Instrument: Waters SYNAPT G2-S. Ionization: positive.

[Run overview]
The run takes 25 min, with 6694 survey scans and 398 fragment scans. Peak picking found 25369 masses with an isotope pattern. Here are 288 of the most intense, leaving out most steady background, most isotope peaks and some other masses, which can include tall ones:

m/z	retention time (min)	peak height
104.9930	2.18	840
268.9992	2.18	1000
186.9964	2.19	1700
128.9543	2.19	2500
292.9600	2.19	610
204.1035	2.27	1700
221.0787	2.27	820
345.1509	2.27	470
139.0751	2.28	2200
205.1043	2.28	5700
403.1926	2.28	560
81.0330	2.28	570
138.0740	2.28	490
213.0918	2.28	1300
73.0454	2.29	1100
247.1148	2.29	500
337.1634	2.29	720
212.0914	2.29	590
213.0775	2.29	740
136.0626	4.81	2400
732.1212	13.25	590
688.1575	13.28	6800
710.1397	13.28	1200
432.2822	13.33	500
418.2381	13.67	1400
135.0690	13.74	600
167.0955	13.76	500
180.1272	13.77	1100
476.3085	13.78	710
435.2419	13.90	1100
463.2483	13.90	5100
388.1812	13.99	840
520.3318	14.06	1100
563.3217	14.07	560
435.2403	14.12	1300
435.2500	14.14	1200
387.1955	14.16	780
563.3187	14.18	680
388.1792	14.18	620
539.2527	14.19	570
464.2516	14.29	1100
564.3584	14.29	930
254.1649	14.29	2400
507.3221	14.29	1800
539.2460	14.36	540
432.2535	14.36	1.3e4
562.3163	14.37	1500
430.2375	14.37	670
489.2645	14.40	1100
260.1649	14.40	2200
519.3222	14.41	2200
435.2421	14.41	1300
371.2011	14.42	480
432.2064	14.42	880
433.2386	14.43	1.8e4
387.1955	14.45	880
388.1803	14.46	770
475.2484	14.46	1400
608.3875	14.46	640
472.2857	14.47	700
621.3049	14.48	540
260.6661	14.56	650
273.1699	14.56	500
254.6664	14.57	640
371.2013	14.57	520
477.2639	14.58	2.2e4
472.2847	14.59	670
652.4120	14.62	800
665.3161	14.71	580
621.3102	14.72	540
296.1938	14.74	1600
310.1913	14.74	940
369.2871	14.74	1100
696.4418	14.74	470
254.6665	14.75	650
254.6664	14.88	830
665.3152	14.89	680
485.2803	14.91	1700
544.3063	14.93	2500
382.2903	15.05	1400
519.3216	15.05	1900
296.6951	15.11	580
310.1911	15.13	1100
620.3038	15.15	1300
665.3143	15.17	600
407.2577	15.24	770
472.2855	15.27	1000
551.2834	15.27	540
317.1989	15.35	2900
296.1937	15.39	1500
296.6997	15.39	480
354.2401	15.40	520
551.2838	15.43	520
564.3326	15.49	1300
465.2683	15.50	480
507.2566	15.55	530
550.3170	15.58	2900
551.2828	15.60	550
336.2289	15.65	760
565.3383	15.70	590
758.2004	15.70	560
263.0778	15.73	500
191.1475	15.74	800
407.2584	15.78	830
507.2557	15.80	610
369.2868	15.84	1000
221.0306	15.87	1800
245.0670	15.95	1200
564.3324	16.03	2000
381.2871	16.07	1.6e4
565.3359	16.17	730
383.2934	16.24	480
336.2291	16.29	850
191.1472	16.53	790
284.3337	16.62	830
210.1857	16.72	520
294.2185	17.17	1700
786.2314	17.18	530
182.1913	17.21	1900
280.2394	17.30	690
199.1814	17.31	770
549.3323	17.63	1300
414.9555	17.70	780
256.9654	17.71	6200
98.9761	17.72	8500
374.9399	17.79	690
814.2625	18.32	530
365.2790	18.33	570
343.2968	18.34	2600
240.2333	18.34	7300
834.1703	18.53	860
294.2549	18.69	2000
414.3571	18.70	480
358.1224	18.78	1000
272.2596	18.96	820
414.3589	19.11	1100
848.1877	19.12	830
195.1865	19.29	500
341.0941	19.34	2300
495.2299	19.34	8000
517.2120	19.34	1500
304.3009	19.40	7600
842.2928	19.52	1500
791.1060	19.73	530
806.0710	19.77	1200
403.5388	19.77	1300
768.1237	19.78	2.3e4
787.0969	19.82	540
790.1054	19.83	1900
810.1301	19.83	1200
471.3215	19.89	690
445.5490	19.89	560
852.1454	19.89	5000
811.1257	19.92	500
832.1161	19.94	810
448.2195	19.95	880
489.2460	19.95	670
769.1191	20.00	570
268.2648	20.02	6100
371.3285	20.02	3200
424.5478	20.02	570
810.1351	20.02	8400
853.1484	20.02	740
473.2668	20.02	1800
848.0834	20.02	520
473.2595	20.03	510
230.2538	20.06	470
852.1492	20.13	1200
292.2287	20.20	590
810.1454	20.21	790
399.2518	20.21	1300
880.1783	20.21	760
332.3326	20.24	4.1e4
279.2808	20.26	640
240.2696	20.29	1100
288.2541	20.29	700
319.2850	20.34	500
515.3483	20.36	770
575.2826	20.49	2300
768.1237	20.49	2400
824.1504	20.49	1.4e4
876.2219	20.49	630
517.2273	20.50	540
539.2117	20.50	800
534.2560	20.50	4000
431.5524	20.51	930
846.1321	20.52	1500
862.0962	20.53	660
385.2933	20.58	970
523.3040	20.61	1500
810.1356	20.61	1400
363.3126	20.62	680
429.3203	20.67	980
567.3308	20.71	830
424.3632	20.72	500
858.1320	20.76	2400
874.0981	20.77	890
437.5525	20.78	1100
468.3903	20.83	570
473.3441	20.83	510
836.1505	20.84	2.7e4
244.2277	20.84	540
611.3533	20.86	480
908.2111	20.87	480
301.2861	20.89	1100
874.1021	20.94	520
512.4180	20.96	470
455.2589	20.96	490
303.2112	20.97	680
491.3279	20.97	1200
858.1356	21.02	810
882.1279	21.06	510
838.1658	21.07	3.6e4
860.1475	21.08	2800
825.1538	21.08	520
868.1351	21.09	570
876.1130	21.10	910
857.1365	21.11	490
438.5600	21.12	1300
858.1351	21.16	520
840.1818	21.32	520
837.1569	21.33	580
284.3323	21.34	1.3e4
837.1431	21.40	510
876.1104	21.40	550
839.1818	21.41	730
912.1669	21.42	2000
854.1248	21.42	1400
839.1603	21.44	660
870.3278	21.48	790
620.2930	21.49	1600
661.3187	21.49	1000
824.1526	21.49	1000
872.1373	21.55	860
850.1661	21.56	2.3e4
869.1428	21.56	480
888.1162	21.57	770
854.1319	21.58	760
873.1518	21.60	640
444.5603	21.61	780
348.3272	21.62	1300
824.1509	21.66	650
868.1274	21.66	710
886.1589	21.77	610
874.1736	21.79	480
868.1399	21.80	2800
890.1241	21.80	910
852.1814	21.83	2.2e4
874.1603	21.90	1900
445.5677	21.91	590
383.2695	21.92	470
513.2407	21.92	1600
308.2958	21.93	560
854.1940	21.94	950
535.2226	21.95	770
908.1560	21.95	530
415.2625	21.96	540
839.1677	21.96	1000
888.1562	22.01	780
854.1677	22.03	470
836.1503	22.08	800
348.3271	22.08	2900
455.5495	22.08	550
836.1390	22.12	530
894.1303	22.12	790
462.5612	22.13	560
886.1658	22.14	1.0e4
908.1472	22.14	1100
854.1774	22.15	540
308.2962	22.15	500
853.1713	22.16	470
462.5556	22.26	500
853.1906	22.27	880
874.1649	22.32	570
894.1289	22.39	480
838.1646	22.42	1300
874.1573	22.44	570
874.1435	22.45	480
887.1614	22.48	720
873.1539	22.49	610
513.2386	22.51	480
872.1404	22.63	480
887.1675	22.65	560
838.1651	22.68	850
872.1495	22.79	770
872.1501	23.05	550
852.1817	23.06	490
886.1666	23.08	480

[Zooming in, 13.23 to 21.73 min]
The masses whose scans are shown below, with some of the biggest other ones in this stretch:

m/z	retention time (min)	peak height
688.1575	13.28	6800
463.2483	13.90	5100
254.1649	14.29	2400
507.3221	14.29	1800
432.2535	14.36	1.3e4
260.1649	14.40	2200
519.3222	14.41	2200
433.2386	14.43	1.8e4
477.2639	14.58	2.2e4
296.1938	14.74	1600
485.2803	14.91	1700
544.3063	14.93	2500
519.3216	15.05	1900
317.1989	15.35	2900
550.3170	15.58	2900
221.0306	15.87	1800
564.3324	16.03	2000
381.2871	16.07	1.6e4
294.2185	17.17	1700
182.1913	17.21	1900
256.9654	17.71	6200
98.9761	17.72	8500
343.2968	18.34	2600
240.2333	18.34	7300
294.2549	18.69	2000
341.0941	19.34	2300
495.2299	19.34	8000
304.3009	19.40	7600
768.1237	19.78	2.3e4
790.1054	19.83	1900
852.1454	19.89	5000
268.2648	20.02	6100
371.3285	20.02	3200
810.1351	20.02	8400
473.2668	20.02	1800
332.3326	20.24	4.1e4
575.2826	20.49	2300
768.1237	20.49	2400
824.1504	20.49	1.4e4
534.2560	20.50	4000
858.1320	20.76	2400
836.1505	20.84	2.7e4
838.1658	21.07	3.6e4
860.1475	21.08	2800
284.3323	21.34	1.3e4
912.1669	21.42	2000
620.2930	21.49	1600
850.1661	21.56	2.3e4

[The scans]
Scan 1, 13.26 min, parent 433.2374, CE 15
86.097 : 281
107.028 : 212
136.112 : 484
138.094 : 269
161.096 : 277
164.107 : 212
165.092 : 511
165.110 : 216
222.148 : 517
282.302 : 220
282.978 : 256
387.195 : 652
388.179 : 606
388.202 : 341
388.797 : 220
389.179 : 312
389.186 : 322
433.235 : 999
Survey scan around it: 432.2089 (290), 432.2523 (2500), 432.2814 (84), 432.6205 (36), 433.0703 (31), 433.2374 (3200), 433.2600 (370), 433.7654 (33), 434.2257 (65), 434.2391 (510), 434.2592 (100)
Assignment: Mass differences fit C2H7N to 388.179, C2H6O to 387.195.

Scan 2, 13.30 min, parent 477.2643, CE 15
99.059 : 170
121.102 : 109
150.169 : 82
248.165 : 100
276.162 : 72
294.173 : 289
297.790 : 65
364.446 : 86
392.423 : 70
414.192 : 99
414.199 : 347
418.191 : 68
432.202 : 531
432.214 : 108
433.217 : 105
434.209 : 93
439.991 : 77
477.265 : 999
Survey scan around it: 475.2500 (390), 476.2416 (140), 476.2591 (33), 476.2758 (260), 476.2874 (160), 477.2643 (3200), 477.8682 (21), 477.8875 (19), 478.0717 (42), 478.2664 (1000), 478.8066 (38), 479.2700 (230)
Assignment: Mass differences fit C3H9N to 418.191.

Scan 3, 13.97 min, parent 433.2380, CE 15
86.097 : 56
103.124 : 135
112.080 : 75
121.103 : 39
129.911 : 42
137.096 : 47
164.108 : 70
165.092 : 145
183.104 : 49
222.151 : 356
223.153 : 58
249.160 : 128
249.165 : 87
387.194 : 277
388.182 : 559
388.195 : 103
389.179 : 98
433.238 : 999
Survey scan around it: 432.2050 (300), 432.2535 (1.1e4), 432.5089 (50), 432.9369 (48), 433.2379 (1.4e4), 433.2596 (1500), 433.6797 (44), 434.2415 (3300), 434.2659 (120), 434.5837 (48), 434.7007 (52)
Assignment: Mass differences fit C2H7N to 388.182, C2H6O to 387.194.

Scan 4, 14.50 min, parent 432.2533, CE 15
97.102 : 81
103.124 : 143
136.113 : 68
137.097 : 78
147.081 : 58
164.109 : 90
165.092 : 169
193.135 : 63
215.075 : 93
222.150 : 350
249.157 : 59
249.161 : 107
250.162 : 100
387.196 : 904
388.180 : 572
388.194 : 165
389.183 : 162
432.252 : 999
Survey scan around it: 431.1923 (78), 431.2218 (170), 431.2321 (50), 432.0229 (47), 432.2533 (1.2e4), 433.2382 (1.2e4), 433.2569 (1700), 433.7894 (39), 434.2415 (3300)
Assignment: Mass differences fit C2H7N to 387.196.

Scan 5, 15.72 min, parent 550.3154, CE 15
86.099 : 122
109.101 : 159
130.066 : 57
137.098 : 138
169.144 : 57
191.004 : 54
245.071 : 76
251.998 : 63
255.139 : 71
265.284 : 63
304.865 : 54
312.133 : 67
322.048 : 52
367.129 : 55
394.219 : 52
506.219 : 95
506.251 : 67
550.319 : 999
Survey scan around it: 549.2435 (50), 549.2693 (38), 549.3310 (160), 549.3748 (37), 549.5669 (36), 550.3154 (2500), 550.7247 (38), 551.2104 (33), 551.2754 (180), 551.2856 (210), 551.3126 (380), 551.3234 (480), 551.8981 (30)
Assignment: Unknown.

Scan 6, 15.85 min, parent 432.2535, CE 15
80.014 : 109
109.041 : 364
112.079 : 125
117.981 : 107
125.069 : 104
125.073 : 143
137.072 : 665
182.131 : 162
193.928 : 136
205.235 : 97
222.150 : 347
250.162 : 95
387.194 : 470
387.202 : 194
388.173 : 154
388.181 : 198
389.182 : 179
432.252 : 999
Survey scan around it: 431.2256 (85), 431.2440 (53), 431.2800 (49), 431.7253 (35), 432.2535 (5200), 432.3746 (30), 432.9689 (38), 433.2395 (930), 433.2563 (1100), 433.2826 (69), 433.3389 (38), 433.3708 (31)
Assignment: Mass differences fit C2H7N to 387.194.

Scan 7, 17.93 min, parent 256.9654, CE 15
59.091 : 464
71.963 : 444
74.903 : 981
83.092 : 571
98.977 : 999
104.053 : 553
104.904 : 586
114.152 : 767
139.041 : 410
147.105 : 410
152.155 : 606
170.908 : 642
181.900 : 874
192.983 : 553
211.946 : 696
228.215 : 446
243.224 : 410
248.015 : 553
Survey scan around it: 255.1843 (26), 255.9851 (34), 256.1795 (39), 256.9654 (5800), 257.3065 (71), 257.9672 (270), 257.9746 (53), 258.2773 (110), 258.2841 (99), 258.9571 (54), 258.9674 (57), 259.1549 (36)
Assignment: Unassigned.

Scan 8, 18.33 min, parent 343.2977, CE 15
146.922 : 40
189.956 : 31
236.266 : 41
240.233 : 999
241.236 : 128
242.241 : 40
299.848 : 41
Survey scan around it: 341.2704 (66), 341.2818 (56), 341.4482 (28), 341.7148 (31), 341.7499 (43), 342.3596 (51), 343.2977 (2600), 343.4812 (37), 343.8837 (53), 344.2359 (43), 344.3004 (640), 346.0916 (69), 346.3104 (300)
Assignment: Ion formula C19H39N2O3+; adduct and structure open. Class: Carboxylic acids and derivatives. A better scan would help confirm this.
Peak assignments: m/z 240.233 C15H30NO+

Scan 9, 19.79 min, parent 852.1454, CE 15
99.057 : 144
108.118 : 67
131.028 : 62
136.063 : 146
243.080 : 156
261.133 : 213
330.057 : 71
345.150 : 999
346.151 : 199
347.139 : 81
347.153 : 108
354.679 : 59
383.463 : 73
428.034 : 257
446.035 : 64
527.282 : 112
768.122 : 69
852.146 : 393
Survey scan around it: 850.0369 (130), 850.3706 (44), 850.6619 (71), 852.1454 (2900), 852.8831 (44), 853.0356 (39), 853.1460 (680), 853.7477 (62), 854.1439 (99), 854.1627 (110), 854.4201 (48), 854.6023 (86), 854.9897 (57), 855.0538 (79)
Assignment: Likely Acetoacetyl-CoA, CC(=O)CC(=O)SCCNC(=O)CCNC(=O)C(O)C(C)(C)COP(=O)(O)OP(=O)(O)OCC1OC(n2cnc3c(N)ncnc32)C(O)C1OP(=O)(O)O (C25H40N7O18P3S, [M+H]+). Class: Fatty Acyls.
Possible structures for C25H40N7O18P3S [M+H]+ (probability): Acetoacetyl-CoA, CC(=O)CC(=O)SCCNC(=O)CCNC(=O)C(O)C(C)(C)COP(=O)(O)OP(=O)(O)OCC1OC(n2cnc3c(N)ncnc32)C(O)C1OP(=O)(O)O 0.82 | CC=C(O)C(=O)SCCNC(=O)CCNC(=O)C(O)C(C)(C)COP(=O)(O)OP(=O)(O)OCC1OC(n2cnc3c(N)ncnc32)C(O)C1OP(=O)(O)O 0.06 | CC(C=O)C(=O)SCCNC(=O)CCNC(=O)C(O)C(C)(C)COP(=O)(O)OP(=O)(O)OCC1OC(n2cnc3c(N)ncnc32)C(O)C1OP(=O)(O)O 0.04 | other 0.08
Peak assignments: m/z 852.146 precursor | m/z 131.028 C4H7N2OS+ | m/z 99.057 C4H7N2O+

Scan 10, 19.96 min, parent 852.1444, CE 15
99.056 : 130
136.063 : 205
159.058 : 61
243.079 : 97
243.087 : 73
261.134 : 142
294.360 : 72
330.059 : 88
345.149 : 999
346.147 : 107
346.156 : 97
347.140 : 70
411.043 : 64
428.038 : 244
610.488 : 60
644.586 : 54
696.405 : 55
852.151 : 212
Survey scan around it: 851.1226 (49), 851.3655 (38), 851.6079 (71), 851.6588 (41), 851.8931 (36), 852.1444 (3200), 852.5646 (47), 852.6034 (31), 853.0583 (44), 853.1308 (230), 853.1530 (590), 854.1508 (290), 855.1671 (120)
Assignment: Likely Acetoacetyl-CoA, CC(=O)CC(=O)SCCNC(=O)CCNC(=O)C(O)C(C)(C)COP(=O)(O)OP(=O)(O)OCC1OC(n2cnc3c(N)ncnc32)C(O)C1OP(=O)(O)O (C25H40N7O18P3S, [M+H]+). Class: Fatty Acyls.
Possible structures for C25H40N7O18P3S [M+H]+ (probability): Acetoacetyl-CoA, CC(=O)CC(=O)SCCNC(=O)CCNC(=O)C(O)C(C)(C)COP(=O)(O)OP(=O)(O)OCC1OC(n2cnc3c(N)ncnc32)C(O)C1OP(=O)(O)O 0.82 | CC=C(O)C(=O)SCCNC(=O)CCNC(=O)C(O)C(C)(C)COP(=O)(O)OP(=O)(O)OCC1OC(n2cnc3c(N)ncnc32)C(O)C1OP(=O)(O)O 0.05 | CC(C)(COP(=O)(O)OP(=O)(O)OCC1OC(n2cnc3c(N)ncnc32)C(O)C1OP(=O)(O)O)C(O)C(=O)NCCC(=O)NCCSC(=O)CCC=O 0.04 | CC(C=O)C(=O)SCCNC(=O)CCNC(=O)C(O)C(C)(C)COP(=O)(O)OP(=O)(O)OCC1OC(n2cnc3c(N)ncnc32)C(O)C1OP(=O)(O)O 0.03 | other 0.06
Peak assignments: m/z 159.058 C6H11N2OS+ | m/z 99.056 C4H7N2O+

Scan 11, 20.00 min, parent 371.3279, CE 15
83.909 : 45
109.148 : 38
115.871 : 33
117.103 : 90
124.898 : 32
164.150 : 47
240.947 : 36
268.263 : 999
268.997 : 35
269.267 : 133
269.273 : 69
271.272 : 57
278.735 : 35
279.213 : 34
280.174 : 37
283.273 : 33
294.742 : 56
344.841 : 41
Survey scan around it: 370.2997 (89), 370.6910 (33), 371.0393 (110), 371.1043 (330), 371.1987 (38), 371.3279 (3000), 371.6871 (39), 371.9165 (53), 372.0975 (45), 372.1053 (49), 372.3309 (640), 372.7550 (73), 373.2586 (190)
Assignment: Best ion formula, uncertain: C21H43N2O3+. A better scan would help confirm this.
Peak assignments: m/z 271.272 C16H35N2O+ | m/z 268.263 C17H34NO+ | m/z 117.103 C5H13N2O+

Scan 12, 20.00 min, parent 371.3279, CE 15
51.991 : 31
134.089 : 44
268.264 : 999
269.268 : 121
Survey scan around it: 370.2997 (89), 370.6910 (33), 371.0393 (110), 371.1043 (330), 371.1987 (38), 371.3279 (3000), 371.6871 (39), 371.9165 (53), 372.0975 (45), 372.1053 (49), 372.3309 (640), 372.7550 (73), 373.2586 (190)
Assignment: Best ion formula, uncertain: C21H43N2O3+.
Peak assignments: m/z 268.264 C17H34NO+

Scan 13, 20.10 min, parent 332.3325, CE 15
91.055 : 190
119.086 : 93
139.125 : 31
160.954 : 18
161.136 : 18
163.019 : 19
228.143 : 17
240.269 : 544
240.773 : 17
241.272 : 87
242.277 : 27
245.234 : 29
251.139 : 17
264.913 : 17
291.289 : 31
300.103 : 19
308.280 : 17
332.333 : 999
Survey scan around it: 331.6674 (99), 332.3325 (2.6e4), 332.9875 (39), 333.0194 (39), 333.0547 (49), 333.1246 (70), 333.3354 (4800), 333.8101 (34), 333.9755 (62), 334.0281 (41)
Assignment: [M]+ of C23H42N; probably Benzyl-dimethyl-tetradecylammonium, CCCCCCCCCCCCCC[N+](C)(C)Cc1ccccc1 or a near isomer. Class: Benzene and substituted derivatives.
Peak assignments: m/z 332.333 precursor | m/z 240.269 C16H34N+ | m/z 119.086 C9H11+ | m/z 91.055 C7H7+

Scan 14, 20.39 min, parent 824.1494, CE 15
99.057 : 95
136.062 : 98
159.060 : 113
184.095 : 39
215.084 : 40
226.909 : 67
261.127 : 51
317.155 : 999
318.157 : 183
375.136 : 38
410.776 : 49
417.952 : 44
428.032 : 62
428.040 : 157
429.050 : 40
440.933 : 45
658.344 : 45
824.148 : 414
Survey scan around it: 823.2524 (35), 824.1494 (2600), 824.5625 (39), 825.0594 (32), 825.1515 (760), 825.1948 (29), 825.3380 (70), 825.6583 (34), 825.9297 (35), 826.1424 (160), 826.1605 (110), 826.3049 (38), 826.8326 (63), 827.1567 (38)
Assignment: Likely Propionyl-CoA, CCC(=O)SCCNC(=O)CCNC(=O)C(O)C(C)(C)COP(=O)(O)OP(=O)(O)OCC1OC(n2cnc3c(N)ncnc32)C(O)C1OP(=O)(O)O (C24H40N7O17P3S, [M+H]+). Class: Fatty Acyls.
Possible structures for C24H40N7O17P3S [M+H]+ (probability): Propionyl-CoA, CCC(=O)SCCNC(=O)CCNC(=O)C(O)C(C)(C)COP(=O)(O)OP(=O)(O)OCC1OC(n2cnc3c(N)ncnc32)C(O)C1OP(=O)(O)O 0.81 | CC(=O)CSCCNC(=O)CCNC(=O)C(O)C(C)(C)COP(=O)(O)OP(=O)(O)OCC1OC(n2cnc3c(N)ncnc32)C(O)C1OP(=O)(O)O 0.06 | other 0.13
Peak assignments: m/z 824.148 precursor | m/z 226.909 C2HN2O5P2S+ | m/z 159.060 C6H11N2OS+ | m/z 99.057 C4H7N2O+

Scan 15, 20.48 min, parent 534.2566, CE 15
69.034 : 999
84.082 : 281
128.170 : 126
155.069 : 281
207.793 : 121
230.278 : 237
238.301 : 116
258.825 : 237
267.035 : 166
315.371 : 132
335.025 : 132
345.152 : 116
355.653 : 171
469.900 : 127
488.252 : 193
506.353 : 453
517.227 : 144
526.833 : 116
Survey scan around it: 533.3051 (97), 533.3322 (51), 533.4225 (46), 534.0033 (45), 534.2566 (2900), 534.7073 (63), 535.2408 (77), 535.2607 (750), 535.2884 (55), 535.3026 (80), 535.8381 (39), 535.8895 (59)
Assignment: Mass differences fit NH3 to 517.227, CH2O2 to 488.252.

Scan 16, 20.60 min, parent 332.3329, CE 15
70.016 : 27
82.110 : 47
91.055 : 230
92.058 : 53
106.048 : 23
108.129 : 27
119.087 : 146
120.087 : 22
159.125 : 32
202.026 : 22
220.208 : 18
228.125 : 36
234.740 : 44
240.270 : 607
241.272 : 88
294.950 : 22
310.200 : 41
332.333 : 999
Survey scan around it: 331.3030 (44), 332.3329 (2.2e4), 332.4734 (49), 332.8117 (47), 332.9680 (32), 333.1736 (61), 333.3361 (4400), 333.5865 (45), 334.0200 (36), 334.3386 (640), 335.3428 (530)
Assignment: [M]+ of C23H42N; probably Benzyl-dimethyl-tetradecylammonium, CCCCCCCCCCCCCC[N+](C)(C)Cc1ccccc1 or a near isomer. Class: Benzene and substituted derivatives.
Peak assignments: m/z 332.333 precursor | m/z 240.270 C16H34N+ | m/z 91.055 C7H7+

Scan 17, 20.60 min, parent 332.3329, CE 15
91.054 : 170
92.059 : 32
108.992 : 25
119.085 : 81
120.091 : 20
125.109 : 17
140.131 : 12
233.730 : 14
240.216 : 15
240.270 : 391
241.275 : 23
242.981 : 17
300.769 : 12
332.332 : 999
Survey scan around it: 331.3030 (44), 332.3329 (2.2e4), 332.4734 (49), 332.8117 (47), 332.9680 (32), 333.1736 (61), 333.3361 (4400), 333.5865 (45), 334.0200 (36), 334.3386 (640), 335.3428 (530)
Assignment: [M]+ of C23H42N; a weak lead is Benzyl-dimethyl-tetradecylammonium, CCCCCCCCCCCCCC[N+](C)(C)Cc1ccccc1 or something close to it. Class: Benzene and substituted derivatives. A better scan would help confirm this.
Peak assignments: m/z 332.332 precursor | m/z 240.270 C16H34N+ | m/z 119.085 C9H11+ | m/z 91.054 C7H7+

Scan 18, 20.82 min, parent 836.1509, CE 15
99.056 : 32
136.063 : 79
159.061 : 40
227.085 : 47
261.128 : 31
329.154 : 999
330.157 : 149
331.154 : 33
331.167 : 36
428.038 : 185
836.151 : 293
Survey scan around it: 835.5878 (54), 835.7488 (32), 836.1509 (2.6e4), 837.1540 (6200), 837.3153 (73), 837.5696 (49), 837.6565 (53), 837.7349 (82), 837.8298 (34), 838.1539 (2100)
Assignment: [M+H]+ of C25H40N7O17P3S; a weak lead is methacrylyl-CoA, C=C(C)C(=O)SCCNC(=O)CCNC(=O)C(O)C(C)(C)COP(=O)(O)OP(=O)(O)OCC1OC(n2cnc3c(N)ncnc32)C(O)C1OP(=O)(O)O or something close to it. Class: Fatty Acyls.
Possible structures for C25H40N7O17P3S [M+H]+ (probability): methacrylyl-CoA, C=C(C)C(=O)SCCNC(=O)CCNC(=O)C(O)C(C)(C)COP(=O)(O)OP(=O)(O)OCC1OC(n2cnc3c(N)ncnc32)C(O)C1OP(=O)(O)O 0.28 | 2,3-butenoyl CoA, CC=CC(=O)SCCNC(=O)CCNC(=O)C(O)C(C)(C)COP(=O)(O)OP(=O)(O)OCC1OC(n2cnc3c(N)ncnc32)C(O)C1OP(=O)(O)O 0.27 | Cyclopropanecarboxyl-CoA, CC(C)(COP(=O)(O)OP(=O)(O)OCC1OC(n2cnc3c(N)ncnc32)C(O)C1OP(=O)(O)O)C(O)C(=O)NCCC(=O)NCCSC(=O)C1CC1 0.13 | CC=CC(=O)SCCNC(=O)CCNC(=O)C(O)C(C)(C)COP(=O)(O)OP(=O)(O)OCC1OC(N2CNc3c(N)ncnc32)C2OOP(=O)(O)OC12 0.04 | other 0.28

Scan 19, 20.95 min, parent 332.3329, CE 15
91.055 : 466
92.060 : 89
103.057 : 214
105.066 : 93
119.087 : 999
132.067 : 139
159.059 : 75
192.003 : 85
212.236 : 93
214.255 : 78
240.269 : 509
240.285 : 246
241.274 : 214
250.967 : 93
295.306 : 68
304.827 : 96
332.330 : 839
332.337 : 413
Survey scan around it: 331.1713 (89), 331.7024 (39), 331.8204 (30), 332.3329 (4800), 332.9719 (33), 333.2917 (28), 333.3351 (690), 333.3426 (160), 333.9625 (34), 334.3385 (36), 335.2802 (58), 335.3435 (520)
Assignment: Best ion formula, uncertain: C23H42N+. A better scan would help confirm this.

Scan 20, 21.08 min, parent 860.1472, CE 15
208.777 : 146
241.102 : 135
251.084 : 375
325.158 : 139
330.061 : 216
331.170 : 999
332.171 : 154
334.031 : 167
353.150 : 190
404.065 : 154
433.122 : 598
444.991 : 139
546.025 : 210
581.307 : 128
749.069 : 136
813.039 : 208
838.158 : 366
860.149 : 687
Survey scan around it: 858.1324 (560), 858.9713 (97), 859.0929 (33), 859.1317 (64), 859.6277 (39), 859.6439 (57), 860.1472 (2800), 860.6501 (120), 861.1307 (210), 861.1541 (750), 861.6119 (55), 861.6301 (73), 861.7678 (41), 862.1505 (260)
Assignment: C25H42N7NaO17P3S+; most likely C25H42N7O17P3S as [M+Na]+. No structure assigned. Class: Fatty Acyls.
Possible structures for C25H42N7O17P3S [M+Na]+ (probability): butanoyl-CoA, CCCC(=O)SCCNC(=O)CCNC(=O)C(O)C(C)(C)COP(=O)(O)OP(=O)(O)OCC1OC(n2cnc3c(N)ncnc32)C(O)C1OP(=O)(O)O 0.18 | Isobutyryl coenzyme A, CC(C)C(=O)SCCNC(=O)CCNC(=O)C(O)C(C)(C)COP(=O)(O)OP(=O)(O)OCC1OC(n2cnc3c(N)ncnc32)C(O)C1OP(=O)(O)O 0.12 | CC(=O)CCSCCNC(=O)CCNC(=O)C(O)C(C)(C)COP(=O)(O)OP(=O)(O)OCC1OC(n2cnc3c(N)ncnc32)C(O)C1OP(=O)(O)O 0.05 | other 0.65

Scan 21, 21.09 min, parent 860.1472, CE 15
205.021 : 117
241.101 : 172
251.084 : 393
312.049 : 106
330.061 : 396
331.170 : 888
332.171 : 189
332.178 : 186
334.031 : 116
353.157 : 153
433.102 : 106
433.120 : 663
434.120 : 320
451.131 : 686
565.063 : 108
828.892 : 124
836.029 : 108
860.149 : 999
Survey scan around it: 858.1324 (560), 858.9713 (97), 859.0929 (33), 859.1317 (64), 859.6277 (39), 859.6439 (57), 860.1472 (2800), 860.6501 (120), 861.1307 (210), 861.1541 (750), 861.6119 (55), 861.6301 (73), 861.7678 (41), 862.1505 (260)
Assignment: [M+Na]+ of C25H42N7O17P3S; a weak lead is butanoyl-CoA, CCCC(=O)SCCNC(=O)CCNC(=O)C(O)C(C)(C)COP(=O)(O)OP(=O)(O)OCC1OC(n2cnc3c(N)ncnc32)C(O)C1OP(=O)(O)O or something close to it. Class: Fatty Acyls.
Possible structures for C25H42N7O17P3S [M+Na]+ (probability): butanoyl-CoA, CCCC(=O)SCCNC(=O)CCNC(=O)C(O)C(C)(C)COP(=O)(O)OP(=O)(O)OCC1OC(n2cnc3c(N)ncnc32)C(O)C1OP(=O)(O)O 0.21 | Isobutyryl coenzyme A, CC(C)C(=O)SCCNC(=O)CCNC(=O)C(O)C(C)(C)COP(=O)(O)OP(=O)(O)OCC1OC(n2cnc3c(N)ncnc32)C(O)C1OP(=O)(O)O 0.16 | CC(=O)CCSCCNC(=O)CCNC(=O)C(O)C(C)(C)COP(=O)(O)OP(=O)(O)OCC1OC(n2cnc3c(N)ncnc32)C(O)C1OP(=O)(O)O 0.09 | other 0.54

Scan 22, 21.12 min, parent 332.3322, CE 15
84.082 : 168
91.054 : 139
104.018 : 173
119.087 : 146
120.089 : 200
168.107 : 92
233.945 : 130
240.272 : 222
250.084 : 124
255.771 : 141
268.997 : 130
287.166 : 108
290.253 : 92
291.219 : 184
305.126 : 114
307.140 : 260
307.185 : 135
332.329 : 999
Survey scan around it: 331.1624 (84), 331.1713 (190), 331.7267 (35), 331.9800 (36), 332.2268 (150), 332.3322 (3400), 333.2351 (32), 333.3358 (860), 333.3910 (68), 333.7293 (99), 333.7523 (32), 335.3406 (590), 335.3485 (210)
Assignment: Best ion formula, uncertain: C23H42N+. A better scan would help confirm this. Much of the strong signal is not assigned to this ion.

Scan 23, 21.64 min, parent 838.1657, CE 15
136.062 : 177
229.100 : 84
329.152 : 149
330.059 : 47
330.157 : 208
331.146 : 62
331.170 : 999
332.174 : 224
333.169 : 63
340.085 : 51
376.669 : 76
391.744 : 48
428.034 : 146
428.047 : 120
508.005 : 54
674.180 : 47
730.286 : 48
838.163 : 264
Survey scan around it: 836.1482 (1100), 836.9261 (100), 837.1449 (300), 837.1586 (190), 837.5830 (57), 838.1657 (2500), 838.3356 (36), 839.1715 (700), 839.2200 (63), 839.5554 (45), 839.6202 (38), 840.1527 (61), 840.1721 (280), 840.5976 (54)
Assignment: This mass peaks at the same time as that of scan 21, and the two masses fit one molecule, C25H42N7O17P3S, as [M+Na]+ there and [M+H]+ here. [M+H]+ of C25H42N7O17P3S; a weak lead is butanoyl-CoA, CCCC(=O)SCCNC(=O)CCNC(=O)C(O)C(C)(C)COP(=O)(O)OP(=O)(O)OCC1OC(n2cnc3c(N)ncnc32)C(O)C1OP(=O)(O)O or something close to it. Class: Fatty Acyls.
Possible structures for C25H42N7O17P3S [M+H]+ (probability): butanoyl-CoA, CCCC(=O)SCCNC(=O)CCNC(=O)C(O)C(C)(C)COP(=O)(O)OP(=O)(O)OCC1OC(n2cnc3c(N)ncnc32)C(O)C1OP(=O)(O)O 0.36 | Isobutyryl coenzyme A, CC(C)C(=O)SCCNC(=O)CCNC(=O)C(O)C(C)(C)COP(=O)(O)OP(=O)(O)OCC1OC(n2cnc3c(N)ncnc32)C(O)C1OP(=O)(O)O 0.20 | CC(=O)CCSCCNC(=O)CCNC(=O)C(O)C(C)(C)COP(=O)(O)OP(=O)(O)OCC1OC(n2cnc3c(N)ncnc32)C(O)C1OP(=O)(O)O 0.10 | CC(C)(COP(=O)(O)OP(=O)(O)OCC1OC(n2cnc3c(N)ncnc32)C(O)C1OP(=O)(O)O)C(O)C(=O)NCCC(=O)NCCSCC=CCO 0.07 | other 0.27

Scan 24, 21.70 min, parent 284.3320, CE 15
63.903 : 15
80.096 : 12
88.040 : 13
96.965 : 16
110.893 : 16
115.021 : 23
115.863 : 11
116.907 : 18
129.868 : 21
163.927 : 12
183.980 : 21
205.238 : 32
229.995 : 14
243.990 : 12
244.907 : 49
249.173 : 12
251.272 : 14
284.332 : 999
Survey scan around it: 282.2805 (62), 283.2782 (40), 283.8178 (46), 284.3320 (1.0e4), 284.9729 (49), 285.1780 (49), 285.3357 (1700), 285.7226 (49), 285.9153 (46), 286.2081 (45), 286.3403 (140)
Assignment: No annotation.

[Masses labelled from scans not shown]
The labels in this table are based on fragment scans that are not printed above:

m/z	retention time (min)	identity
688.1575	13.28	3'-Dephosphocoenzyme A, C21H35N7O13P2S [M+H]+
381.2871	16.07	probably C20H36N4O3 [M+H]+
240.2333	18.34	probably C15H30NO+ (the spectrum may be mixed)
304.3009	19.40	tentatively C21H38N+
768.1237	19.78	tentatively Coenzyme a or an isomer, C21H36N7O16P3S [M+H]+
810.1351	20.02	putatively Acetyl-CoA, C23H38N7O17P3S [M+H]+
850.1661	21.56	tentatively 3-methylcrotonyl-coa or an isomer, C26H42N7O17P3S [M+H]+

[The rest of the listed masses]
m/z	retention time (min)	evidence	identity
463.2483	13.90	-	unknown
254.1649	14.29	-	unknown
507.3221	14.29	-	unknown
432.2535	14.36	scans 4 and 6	unknown
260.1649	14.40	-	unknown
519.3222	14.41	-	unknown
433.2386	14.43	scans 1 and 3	unknown
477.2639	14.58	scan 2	unknown
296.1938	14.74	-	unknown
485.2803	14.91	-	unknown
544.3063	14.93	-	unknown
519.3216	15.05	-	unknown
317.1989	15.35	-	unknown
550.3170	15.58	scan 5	unknown
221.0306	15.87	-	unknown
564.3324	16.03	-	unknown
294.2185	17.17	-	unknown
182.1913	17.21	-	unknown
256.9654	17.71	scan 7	unknown
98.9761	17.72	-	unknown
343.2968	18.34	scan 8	probably C19H39N2O3+
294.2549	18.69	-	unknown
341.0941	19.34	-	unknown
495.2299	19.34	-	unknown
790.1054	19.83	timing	probably [M+Na]+ of the molecule that gives 768.1237 (tentatively Coenzyme a or an isomer)
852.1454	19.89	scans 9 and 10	likely Acetoacetyl-CoA, C25H40N7O18P3S [M+H]+
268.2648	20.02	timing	probably an in-source fragment of the molecule that gives 371.3285 (tentatively C21H43N2O3+)
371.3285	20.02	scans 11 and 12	tentatively C21H43N2O3+
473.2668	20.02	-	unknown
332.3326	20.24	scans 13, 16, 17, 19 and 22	likely Benzyl-dimethyl-tetradecylammonium or an isomer, C23H42N [M]+, usually a lab contaminant
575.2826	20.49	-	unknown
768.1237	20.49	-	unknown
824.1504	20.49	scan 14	likely Propionyl-CoA, C24H40N7O17P3S [M+H]+
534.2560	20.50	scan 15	unknown
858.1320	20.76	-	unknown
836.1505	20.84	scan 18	tentatively methacrylyl-CoA or an isomer, C25H40N7O17P3S [M+H]+
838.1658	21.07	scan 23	tentatively butanoyl-CoA or an isomer, C25H42N7O17P3S [M+H]+
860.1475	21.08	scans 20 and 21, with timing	probably [M+Na]+ of the molecule that gives 838.1658 (tentatively butanoyl-CoA or an isomer)
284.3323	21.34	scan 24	unknown
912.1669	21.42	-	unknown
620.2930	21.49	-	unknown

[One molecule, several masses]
- At 19.78 min, 2 masses probably come from one molecule, tentatively Coenzyme a or an isomer (C21H36N7O16P3S): 768.1237 [M+H]+ and 790.1054 [M+Na]+.
- At 21.07 min, 2 masses probably come from one molecule, tentatively butanoyl-CoA or an isomer (C25H42N7O17P3S): 838.1658 [M+H]+ and 860.1475 [M+Na]+.